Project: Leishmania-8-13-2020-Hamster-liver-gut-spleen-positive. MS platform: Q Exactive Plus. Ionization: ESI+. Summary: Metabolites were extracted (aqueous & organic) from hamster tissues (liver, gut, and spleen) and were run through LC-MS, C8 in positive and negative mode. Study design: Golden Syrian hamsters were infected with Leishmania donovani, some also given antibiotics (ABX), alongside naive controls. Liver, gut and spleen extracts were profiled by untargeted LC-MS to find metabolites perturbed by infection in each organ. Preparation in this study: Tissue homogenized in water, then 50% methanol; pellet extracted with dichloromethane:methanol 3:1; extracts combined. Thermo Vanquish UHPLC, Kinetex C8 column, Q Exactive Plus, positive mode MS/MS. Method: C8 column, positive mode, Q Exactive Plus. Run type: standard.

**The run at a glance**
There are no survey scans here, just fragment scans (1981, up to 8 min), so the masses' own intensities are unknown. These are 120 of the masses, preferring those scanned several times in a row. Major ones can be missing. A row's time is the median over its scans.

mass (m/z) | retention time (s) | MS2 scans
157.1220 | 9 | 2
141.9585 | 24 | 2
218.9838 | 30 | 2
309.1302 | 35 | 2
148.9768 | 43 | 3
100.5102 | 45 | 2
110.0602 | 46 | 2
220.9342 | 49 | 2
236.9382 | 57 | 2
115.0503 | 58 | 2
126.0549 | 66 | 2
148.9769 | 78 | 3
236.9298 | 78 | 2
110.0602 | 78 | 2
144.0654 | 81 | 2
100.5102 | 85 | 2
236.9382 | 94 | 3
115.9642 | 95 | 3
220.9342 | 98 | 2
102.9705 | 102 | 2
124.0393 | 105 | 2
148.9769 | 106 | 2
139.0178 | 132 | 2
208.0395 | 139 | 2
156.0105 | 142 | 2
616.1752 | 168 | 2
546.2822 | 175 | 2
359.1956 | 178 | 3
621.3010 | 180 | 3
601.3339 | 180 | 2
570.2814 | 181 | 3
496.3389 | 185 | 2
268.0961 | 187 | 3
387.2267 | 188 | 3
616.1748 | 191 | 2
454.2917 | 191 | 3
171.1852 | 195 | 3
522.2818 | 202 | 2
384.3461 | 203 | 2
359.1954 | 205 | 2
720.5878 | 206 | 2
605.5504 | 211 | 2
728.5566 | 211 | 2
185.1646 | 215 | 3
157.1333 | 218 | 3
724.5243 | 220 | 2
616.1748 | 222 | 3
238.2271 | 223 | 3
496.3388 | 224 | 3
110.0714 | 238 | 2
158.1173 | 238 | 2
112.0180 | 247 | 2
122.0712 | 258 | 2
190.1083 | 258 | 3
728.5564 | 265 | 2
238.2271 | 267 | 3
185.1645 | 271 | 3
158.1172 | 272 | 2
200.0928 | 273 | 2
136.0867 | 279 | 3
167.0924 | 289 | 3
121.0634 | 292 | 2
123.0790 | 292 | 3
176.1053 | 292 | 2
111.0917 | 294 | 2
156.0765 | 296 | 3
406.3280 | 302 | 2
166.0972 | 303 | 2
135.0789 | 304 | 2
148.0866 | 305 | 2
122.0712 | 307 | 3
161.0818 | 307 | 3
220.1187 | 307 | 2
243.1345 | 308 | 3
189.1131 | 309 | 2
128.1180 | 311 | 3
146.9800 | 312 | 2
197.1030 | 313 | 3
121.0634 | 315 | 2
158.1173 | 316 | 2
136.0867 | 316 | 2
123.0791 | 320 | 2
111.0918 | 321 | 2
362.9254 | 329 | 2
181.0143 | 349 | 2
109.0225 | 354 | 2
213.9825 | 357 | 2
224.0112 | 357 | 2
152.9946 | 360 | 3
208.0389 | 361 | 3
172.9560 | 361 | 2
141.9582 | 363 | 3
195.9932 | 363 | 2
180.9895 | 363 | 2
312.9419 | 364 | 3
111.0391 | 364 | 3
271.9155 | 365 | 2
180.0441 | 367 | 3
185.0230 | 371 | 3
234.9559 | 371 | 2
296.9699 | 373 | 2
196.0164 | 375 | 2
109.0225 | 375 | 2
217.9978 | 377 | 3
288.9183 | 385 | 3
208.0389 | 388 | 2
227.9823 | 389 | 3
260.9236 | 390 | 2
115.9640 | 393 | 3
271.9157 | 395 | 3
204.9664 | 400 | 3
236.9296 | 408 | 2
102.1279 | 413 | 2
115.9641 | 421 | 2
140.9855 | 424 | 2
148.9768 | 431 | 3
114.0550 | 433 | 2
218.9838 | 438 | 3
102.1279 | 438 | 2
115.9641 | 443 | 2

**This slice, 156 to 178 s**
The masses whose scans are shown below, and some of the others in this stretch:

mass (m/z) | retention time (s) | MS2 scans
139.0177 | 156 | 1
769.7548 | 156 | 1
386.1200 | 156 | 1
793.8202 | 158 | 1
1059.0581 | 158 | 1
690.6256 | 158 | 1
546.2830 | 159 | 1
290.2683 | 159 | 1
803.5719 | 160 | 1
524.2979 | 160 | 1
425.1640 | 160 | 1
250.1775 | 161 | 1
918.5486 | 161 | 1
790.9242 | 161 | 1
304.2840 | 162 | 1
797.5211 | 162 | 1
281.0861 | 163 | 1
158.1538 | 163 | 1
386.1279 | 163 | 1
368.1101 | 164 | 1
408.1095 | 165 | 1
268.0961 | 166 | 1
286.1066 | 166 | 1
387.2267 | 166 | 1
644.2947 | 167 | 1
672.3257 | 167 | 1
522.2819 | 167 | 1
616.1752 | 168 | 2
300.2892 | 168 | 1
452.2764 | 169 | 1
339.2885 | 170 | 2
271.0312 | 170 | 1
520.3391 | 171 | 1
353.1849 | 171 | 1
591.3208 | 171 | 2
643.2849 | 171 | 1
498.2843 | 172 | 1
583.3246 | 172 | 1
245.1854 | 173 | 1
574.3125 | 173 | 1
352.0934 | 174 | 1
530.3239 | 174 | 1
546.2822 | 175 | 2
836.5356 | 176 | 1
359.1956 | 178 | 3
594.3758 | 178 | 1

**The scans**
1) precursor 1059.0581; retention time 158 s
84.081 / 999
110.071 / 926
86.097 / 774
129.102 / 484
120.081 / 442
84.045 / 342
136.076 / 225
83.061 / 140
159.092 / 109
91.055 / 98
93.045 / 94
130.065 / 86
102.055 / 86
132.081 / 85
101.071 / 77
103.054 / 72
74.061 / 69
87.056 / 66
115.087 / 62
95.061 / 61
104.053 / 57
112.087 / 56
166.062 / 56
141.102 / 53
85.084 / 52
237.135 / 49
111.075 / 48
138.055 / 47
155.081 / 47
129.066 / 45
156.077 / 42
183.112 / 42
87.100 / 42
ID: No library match. No formula scored well. Small ions: 159.092 C10H11N2+, 136.076 C8H10NO+, 132.081 C9H10N+, 130.065 C9H8N+, 129.102 C6H13N2O+, 120.081 C8H10N+, 115.087 C5H11N2O+, 112.087 C5H10N3+, 110.071 C5H8N3+, 103.054 C8H7+, 102.055 C4H8NO2+, 101.071 C4H9N2O+, 95.061 C5H7N2+, 93.045 C5H5N2+, 91.055 C7H7+, 87.056 C3H7N2O+, 86.097 C5H12N+, 84.081 C5H10N+, 84.045 C4H6NO+, 83.061 C4H7N2+, 74.061 C3H8NO+.

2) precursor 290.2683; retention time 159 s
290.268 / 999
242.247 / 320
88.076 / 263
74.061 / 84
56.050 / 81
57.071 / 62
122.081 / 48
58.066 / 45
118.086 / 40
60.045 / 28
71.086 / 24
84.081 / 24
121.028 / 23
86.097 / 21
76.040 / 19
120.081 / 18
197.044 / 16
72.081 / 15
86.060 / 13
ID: C16H36NO3+; most likely C16H35NO3 as [M+H]+. No structure assigned. Likely class: Organonitrogen compounds.
Candidates for C16H35NO3 [M+H]+, with the chance of each:
N,N-bis(2-hydroxyethyl)dodecan-1-amine oxide, CCCCCCCCCCCC[N+]([O-])(CCO)CCO: 0.49
not listed: 0.51
Peaks:
56.050 = C3H6N+
57.071 = C4H9+
58.066 = C3H8N+
60.045 = C2H6NO+
71.086 = C5H11+
72.081 = C4H10N+
74.061 = C3H8NO+
76.040 = C2H6NO2+
84.081 = C5H10N+
86.060 = C4H8NO+
86.097 = C5H12N+
88.076 = C4H10NO+
118.086 = C5H12NO2+
122.081 = C4H12NO3+
242.247 = C15H32NO+
290.268 = C16H36NO3+ precursor

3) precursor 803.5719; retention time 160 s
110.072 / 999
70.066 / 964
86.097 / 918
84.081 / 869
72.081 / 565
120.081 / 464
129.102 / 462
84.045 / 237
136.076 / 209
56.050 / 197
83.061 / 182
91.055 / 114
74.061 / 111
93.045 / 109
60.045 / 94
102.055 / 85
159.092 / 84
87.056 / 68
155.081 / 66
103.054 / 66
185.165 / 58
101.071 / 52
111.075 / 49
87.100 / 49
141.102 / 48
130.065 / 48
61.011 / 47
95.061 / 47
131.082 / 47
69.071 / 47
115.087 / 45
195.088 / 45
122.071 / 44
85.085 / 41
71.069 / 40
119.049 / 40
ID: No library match. No formula scored well. Small ions: 159.092 C10H11N2+, 136.076 C8H10NO+, 129.102 C6H13N2O+, 120.081 C8H10N+, 110.072 C5H8N3+, 103.054 C8H7+, 102.055 C4H8NO2+, 101.071 C4H9N2O+, 93.045 C5H5N2+, 91.055 C7H7+, 87.056 C3H7N2O+, 86.097 C5H12N+, 84.081 C5H10N+, 84.045 C4H6NO+, 83.061 C4H7N2+, 74.061 C3H8NO+, 72.081 C4H10N+, 70.066 C4H8N+, 60.045 C2H6NO+, 56.050 C3H6N+.

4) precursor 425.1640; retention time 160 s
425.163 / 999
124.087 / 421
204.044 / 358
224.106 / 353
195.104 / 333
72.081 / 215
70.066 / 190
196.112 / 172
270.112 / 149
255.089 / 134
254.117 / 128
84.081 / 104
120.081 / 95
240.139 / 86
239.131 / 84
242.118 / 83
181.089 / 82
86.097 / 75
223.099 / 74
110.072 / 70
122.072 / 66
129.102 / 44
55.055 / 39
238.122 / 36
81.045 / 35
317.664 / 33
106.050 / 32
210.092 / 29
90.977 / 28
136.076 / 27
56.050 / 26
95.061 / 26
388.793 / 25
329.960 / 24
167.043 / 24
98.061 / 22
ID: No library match. No formula scored well. Small ions: 136.076 C8H10NO+, 129.102 C6H13N2O+, 124.087 C6H10N3+, 122.072 C6H8N3+, 120.081 C8H10N+, 110.072 C5H8N3+, 106.050 C3H8NO3+, 95.061 C5H7N2+, 86.097 C5H12N+, 84.081 C5H10N+, 81.045 C4H5N2+, 72.081 C4H10N+, 70.066 C4H8N+, 55.055 C4H7+.

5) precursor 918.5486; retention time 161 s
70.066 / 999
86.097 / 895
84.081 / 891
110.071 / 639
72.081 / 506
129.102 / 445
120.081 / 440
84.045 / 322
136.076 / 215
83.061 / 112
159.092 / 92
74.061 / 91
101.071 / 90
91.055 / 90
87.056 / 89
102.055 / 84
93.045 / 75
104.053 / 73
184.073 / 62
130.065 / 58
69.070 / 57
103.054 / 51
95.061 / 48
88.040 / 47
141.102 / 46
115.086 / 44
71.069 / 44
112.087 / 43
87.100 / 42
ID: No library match. No formula scored well. Small ions: 159.092 C10H11N2+, 136.076 C8H10NO+, 130.065 C9H8N+, 129.102 C6H13N2O+, 120.081 C8H10N+, 110.071 C5H8N3+, 103.054 C8H7+, 102.055 C4H8NO2+, 101.071 C4H9N2O+, 93.045 C5H5N2+, 91.055 C7H7+, 87.056 C3H7N2O+, 86.097 C5H12N+, 84.081 C5H10N+, 84.045 C4H6NO+, 83.061 C4H7N2+, 74.061 C3H8NO+, 72.081 C4H10N+, 70.066 C4H8N+, 69.070 C5H9+.

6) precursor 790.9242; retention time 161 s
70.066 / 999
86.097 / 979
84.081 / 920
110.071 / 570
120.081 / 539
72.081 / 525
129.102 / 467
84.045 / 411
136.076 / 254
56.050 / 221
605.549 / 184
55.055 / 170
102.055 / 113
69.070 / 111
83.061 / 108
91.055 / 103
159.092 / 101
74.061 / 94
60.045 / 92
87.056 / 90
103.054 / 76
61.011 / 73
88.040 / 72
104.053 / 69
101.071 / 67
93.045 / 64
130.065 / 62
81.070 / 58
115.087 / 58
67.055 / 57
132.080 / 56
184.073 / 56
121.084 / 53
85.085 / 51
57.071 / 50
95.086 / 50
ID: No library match. No formula scored well. Small ions: 159.092 C10H11N2+, 136.076 C8H10NO+, 130.065 C9H8N+, 129.102 C6H13N2O+, 120.081 C8H10N+, 115.087 C5H11N2O+, 110.071 C5H8N3+, 103.054 C8H7+, 102.055 C4H8NO2+, 101.071 C4H9N2O+, 95.086 C7H11+, 93.045 C5H5N2+, 91.055 C7H7+, 88.040 C3H6NO2+, 87.056 C3H7N2O+, 86.097 C5H12N+, 84.081 C5H10N+, 84.045 C4H6NO+, 83.061 C4H7N2+, 81.070 C6H9+, 74.061 C3H8NO+, 72.081 C4H10N+, 70.066 C4H8N+, 69.070 C5H9+, 67.055 C5H7+, 60.045 C2H6NO+, 57.071 C4H9+, 56.050 C3H6N+, 55.055 C4H7+.

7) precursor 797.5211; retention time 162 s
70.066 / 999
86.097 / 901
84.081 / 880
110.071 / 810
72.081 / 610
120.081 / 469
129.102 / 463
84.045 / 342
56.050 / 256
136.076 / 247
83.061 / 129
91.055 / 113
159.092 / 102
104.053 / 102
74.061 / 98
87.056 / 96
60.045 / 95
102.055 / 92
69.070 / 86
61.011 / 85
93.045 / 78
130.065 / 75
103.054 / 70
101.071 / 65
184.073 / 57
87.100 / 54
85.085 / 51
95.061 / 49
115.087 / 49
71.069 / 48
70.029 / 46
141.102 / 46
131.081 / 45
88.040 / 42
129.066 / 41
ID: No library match. No formula scored well. Small ions: 159.092 C10H11N2+, 136.076 C8H10NO+, 130.065 C9H8N+, 129.102 C6H13N2O+, 120.081 C8H10N+, 110.071 C5H8N3+, 103.054 C8H7+, 102.055 C4H8NO2+, 101.071 C4H9N2O+, 93.045 C5H5N2+, 91.055 C7H7+, 87.056 C3H7N2O+, 86.097 C5H12N+, 84.081 C5H10N+, 84.045 C4H6NO+, 83.061 C4H7N2+, 74.061 C3H8NO+, 72.081 C4H10N+, 70.066 C4H8N+, 69.070 C5H9+, 60.045 C2H6NO+, 56.050 C3H6N+.

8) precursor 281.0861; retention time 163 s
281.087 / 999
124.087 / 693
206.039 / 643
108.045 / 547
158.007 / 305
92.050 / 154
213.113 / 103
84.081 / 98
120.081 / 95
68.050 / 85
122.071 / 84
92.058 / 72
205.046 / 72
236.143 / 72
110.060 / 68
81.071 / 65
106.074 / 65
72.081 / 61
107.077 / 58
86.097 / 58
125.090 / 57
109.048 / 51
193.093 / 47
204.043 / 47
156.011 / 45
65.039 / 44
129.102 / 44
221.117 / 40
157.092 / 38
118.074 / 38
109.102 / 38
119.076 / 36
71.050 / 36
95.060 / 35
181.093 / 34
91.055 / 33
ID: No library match. No formula scored well. Small ions: 124.087 C6H10N3+, 122.071 C6H8N3+, 109.102 C8H13+, 95.060 C5H7N2+, 81.071 C6H9+, 72.081 C4H10N+, 71.050 C4H7O+, 68.050 C4H6N+, 65.039 C5H5+.

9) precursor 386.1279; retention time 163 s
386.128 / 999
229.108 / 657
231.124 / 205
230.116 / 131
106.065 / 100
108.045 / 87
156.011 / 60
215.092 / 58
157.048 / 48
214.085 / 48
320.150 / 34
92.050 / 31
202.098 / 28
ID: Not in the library, but it fragments like Sulfapyrazole (Cc1cc(NS(=O)(=O)c2ccc(N)cc2)n(-c2ccccc2)n1) offset by +57.0215 = +C2H3NO. Ion C18H20N5O3S+, neutral C18H19N5O3S. The scaffold is a hypothesis.
Peaks:
92.050 = C6H6N+
106.065 = C7H8N+
108.045 = C6H6NO+
156.011 = C6H6NO2S+
202.098 = C11H12N3O+
215.092 = C11H11N4O+
229.108 = C12H13N4O+
230.116 = C12H14N4O+•
231.124 = C12H15N4O+
386.128 = C18H20N5O3S+ precursor

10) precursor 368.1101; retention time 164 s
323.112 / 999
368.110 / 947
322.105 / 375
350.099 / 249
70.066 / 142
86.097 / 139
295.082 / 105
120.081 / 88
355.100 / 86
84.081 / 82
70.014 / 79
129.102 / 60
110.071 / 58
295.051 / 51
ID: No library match. Tentative formulas, best first: C16H14N7O4+, score 0.12. Small ions: 120.081 C8H10N+, 110.071 C5H8N3+, 86.097 C5H12N+, 84.081 C5H10N+, 70.066 C4H8N+.

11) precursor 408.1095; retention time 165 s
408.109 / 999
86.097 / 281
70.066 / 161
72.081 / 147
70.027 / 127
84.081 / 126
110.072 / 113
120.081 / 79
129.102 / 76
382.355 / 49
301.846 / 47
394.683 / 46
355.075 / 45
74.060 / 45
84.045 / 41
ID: C18H19N5NaO3S+; most likely C18H19N5O3S as [M+Na]+. No structure assigned. Likely class: Benzene and substituted derivatives. This ion alone may not settle the call.
Peaks:
70.027 = CH5NNaO+
70.066 = C4H8N+
72.081 = C4H10N+
74.060 = C3H8NO+
84.045 = C4H6NO+
84.081 = C5H10N+
86.097 = C5H12N+
110.072 = C5H8N3+
120.081 = C8H10N+
129.102 = C6H13N2O+
408.109 = C18H19N5NaO3S+ precursor

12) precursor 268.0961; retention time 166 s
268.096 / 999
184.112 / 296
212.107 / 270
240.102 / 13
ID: Ion formula C16H14NO3+; adduct and structure open. Likely class: Coumarins and derivatives.
Peaks:
184.112 = C13H14N+
212.107 = C14H14NO+
240.102 = C15H14NO2+
268.096 = C16H14NO3+ precursor

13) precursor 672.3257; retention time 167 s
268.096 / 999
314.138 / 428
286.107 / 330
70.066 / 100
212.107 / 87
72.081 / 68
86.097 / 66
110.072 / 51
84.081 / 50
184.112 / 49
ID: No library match. No formula scored well. Small ions: 110.072 C5H8N3+, 86.097 C5H12N+, 72.081 C4H10N+, 70.066 C4H8N+.

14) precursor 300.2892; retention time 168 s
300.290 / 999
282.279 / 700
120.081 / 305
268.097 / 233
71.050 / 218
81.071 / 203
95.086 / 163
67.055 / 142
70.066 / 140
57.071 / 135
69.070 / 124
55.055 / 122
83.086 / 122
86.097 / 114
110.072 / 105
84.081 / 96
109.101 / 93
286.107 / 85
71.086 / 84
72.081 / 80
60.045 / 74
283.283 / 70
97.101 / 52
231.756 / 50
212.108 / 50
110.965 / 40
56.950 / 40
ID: Ion formula C18H38NO2+; adduct and structure open.
Peaks:
55.055 = C4H7+
57.071 = C4H9+
67.055 = C5H7+
69.070 = C5H9+
71.050 = C4H7O+
71.086 = C5H11+
81.071 = C6H9+
83.086 = C6H11+
95.086 = C7H11+
97.101 = C7H13+
109.101 = C8H13+
282.279 = C18H36NO+
300.290 = C18H38NO2+ precursor

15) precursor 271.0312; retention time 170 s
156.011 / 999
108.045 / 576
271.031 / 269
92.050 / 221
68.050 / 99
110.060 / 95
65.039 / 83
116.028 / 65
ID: Neutral formula C9H10N4O2S2 ([M+H]+); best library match sulfamethizole, SMILES Cc1nnc(NS(=O)(=O)c2ccc(N)cc2)s1. A positional isomer or stereoisomer could give the same spectrum.
Peaks:
65.039 = C5H5+
68.050 = C4H6N+
92.050 = C6H6N+ (*c1ccc(N)cc1)
108.045 = C6H6NO+
110.060 = C6H8NO+
116.028 = C3H6N3S+
156.011 = C6H6NO2S+ (*S(=O)(=O)c1ccc(N)cc1)
271.031 = C9H11N4O2S2+ precursor

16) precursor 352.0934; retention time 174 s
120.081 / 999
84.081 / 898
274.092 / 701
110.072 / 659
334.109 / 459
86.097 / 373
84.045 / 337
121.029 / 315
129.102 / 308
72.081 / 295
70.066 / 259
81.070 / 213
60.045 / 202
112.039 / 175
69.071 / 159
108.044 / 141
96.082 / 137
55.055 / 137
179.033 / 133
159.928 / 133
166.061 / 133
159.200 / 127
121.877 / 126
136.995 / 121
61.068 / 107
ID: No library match. No formula scored well. Small ions: 129.102 C6H13N2O+, 120.081 C8H10N+, 112.039 C5H6NO2+, 110.072 C5H8N3+, 96.082 C6H10N+, 86.097 C5H12N+, 84.081 C5H10N+, 84.045 C4H6NO+, 81.070 C6H9+, 72.081 C4H10N+, 70.066 C4H8N+, 69.071 C5H9+, 60.045 C2H6NO+, 55.055 C4H7+.

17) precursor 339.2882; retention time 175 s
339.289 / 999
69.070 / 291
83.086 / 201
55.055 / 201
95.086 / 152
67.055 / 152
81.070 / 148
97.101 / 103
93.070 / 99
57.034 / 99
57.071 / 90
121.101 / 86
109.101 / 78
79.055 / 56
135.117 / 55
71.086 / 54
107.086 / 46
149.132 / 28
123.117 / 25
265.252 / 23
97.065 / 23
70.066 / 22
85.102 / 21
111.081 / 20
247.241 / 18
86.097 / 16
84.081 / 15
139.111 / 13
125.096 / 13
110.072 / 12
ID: C21H39O3+; most likely C21H40O4 as [M+H-H2O]+. No structure assigned. Likely class: Glycerolipids.
Peaks:
55.055 = C4H7+
57.034 = C3H5O+
57.071 = C4H9+
67.055 = C5H7+
69.070 = C5H9+
71.086 = C5H11+
79.055 = C6H7+
81.070 = C6H9+
83.086 = C6H11+
85.102 = C6H13+
93.070 = C7H9+
95.086 = C7H11+
97.065 = C6H9O+
97.101 = C7H13+
107.086 = C8H11+
109.101 = C8H13+
111.081 = C7H11O+
121.101 = C9H13+
123.117 = C9H15+
125.096 = C8H13O+
135.117 = C10H15+
139.111 = C9H15O+
149.132 = C11H17+
265.252 = C18H33O+
339.289 = C21H39O3+ precursor

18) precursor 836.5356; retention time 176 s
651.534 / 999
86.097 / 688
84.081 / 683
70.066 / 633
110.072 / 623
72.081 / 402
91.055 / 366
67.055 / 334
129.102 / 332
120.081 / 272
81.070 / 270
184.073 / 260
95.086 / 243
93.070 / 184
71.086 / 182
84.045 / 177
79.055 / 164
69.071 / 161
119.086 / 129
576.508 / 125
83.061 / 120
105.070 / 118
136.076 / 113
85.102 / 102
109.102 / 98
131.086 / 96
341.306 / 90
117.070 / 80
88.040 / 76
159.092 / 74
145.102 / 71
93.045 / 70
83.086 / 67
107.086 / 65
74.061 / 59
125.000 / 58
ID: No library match. No formula scored well. Small ions: 159.092 C10H11N2+, 145.102 C11H13+, 136.076 C8H10NO+, 131.086 C10H11+, 129.102 C6H13N2O+, 120.081 C8H10N+, 119.086 C9H11+, 117.070 C9H9+, 110.072 C5H8N3+, 109.102 C8H13+, 107.086 C8H11+, 105.070 C8H9+, 95.086 C7H11+, 93.070 C7H9+, 93.045 C5H5N2+, 91.055 C7H7+, 88.040 C3H6NO2+, 86.097 C5H12N+, 85.102 C6H13+, 84.081 C5H10N+, 84.045 C4H6NO+, 83.086 C6H11+, 83.061 C4H7N2+, 81.070 C6H9+, 79.055 C6H7+, 74.061 C3H8NO+, 72.081 C4H10N+, 71.086 C5H11+, 70.066 C4H8N+, 69.071 C5H9+, 67.055 C5H7+.

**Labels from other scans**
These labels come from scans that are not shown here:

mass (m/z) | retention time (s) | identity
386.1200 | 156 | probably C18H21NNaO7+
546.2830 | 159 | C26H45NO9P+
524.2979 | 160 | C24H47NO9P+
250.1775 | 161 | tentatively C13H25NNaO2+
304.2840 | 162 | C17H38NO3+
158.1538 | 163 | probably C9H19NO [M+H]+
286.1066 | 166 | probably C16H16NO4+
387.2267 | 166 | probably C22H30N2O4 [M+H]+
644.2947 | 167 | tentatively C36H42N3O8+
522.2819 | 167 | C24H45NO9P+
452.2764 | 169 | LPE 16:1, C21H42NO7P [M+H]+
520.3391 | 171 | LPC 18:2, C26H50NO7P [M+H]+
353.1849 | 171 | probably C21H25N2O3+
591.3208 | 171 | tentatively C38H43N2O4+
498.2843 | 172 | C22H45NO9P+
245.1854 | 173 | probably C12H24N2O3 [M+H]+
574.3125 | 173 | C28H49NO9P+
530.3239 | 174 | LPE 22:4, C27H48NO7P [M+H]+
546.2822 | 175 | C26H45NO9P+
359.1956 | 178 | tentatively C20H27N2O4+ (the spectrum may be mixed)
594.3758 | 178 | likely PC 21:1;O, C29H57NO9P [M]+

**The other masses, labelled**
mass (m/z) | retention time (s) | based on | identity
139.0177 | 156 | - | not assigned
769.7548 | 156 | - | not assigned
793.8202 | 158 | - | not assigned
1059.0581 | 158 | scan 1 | not assigned
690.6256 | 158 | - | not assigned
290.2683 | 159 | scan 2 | probably C16H35NO3 [M+H]+
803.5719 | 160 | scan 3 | not assigned
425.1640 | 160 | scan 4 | not assigned
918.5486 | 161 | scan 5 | not assigned
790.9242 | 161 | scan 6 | not assigned
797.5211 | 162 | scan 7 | not assigned
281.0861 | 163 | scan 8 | not assigned
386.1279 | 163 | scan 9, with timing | probably [M+H]+ of the molecule that gives 408.1095 (C18H19N5O3S)
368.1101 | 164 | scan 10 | not assigned
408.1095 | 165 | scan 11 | probably C18H19N5O3S [M+Na]+
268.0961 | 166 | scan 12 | C16H14NO3+
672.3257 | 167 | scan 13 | not assigned
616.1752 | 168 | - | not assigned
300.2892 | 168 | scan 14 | C18H38NO2+
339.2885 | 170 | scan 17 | probably C21H40O4 [M+H-H2O]+
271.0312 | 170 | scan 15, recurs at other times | putatively sulfamethizole, C9H10N4O2S2 [M+H]+, often an added standard (perhaps background, or a peak's tail)
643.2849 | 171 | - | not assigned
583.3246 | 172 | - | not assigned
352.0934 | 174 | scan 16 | not assigned
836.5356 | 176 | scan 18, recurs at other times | not assigned (perhaps background, or a peak's tail)

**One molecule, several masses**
- At 165 s, 2 masses probably come from one molecule, C18H19N5O3S: 408.1095 [M+Na]+ and 386.1279 [M+H]+.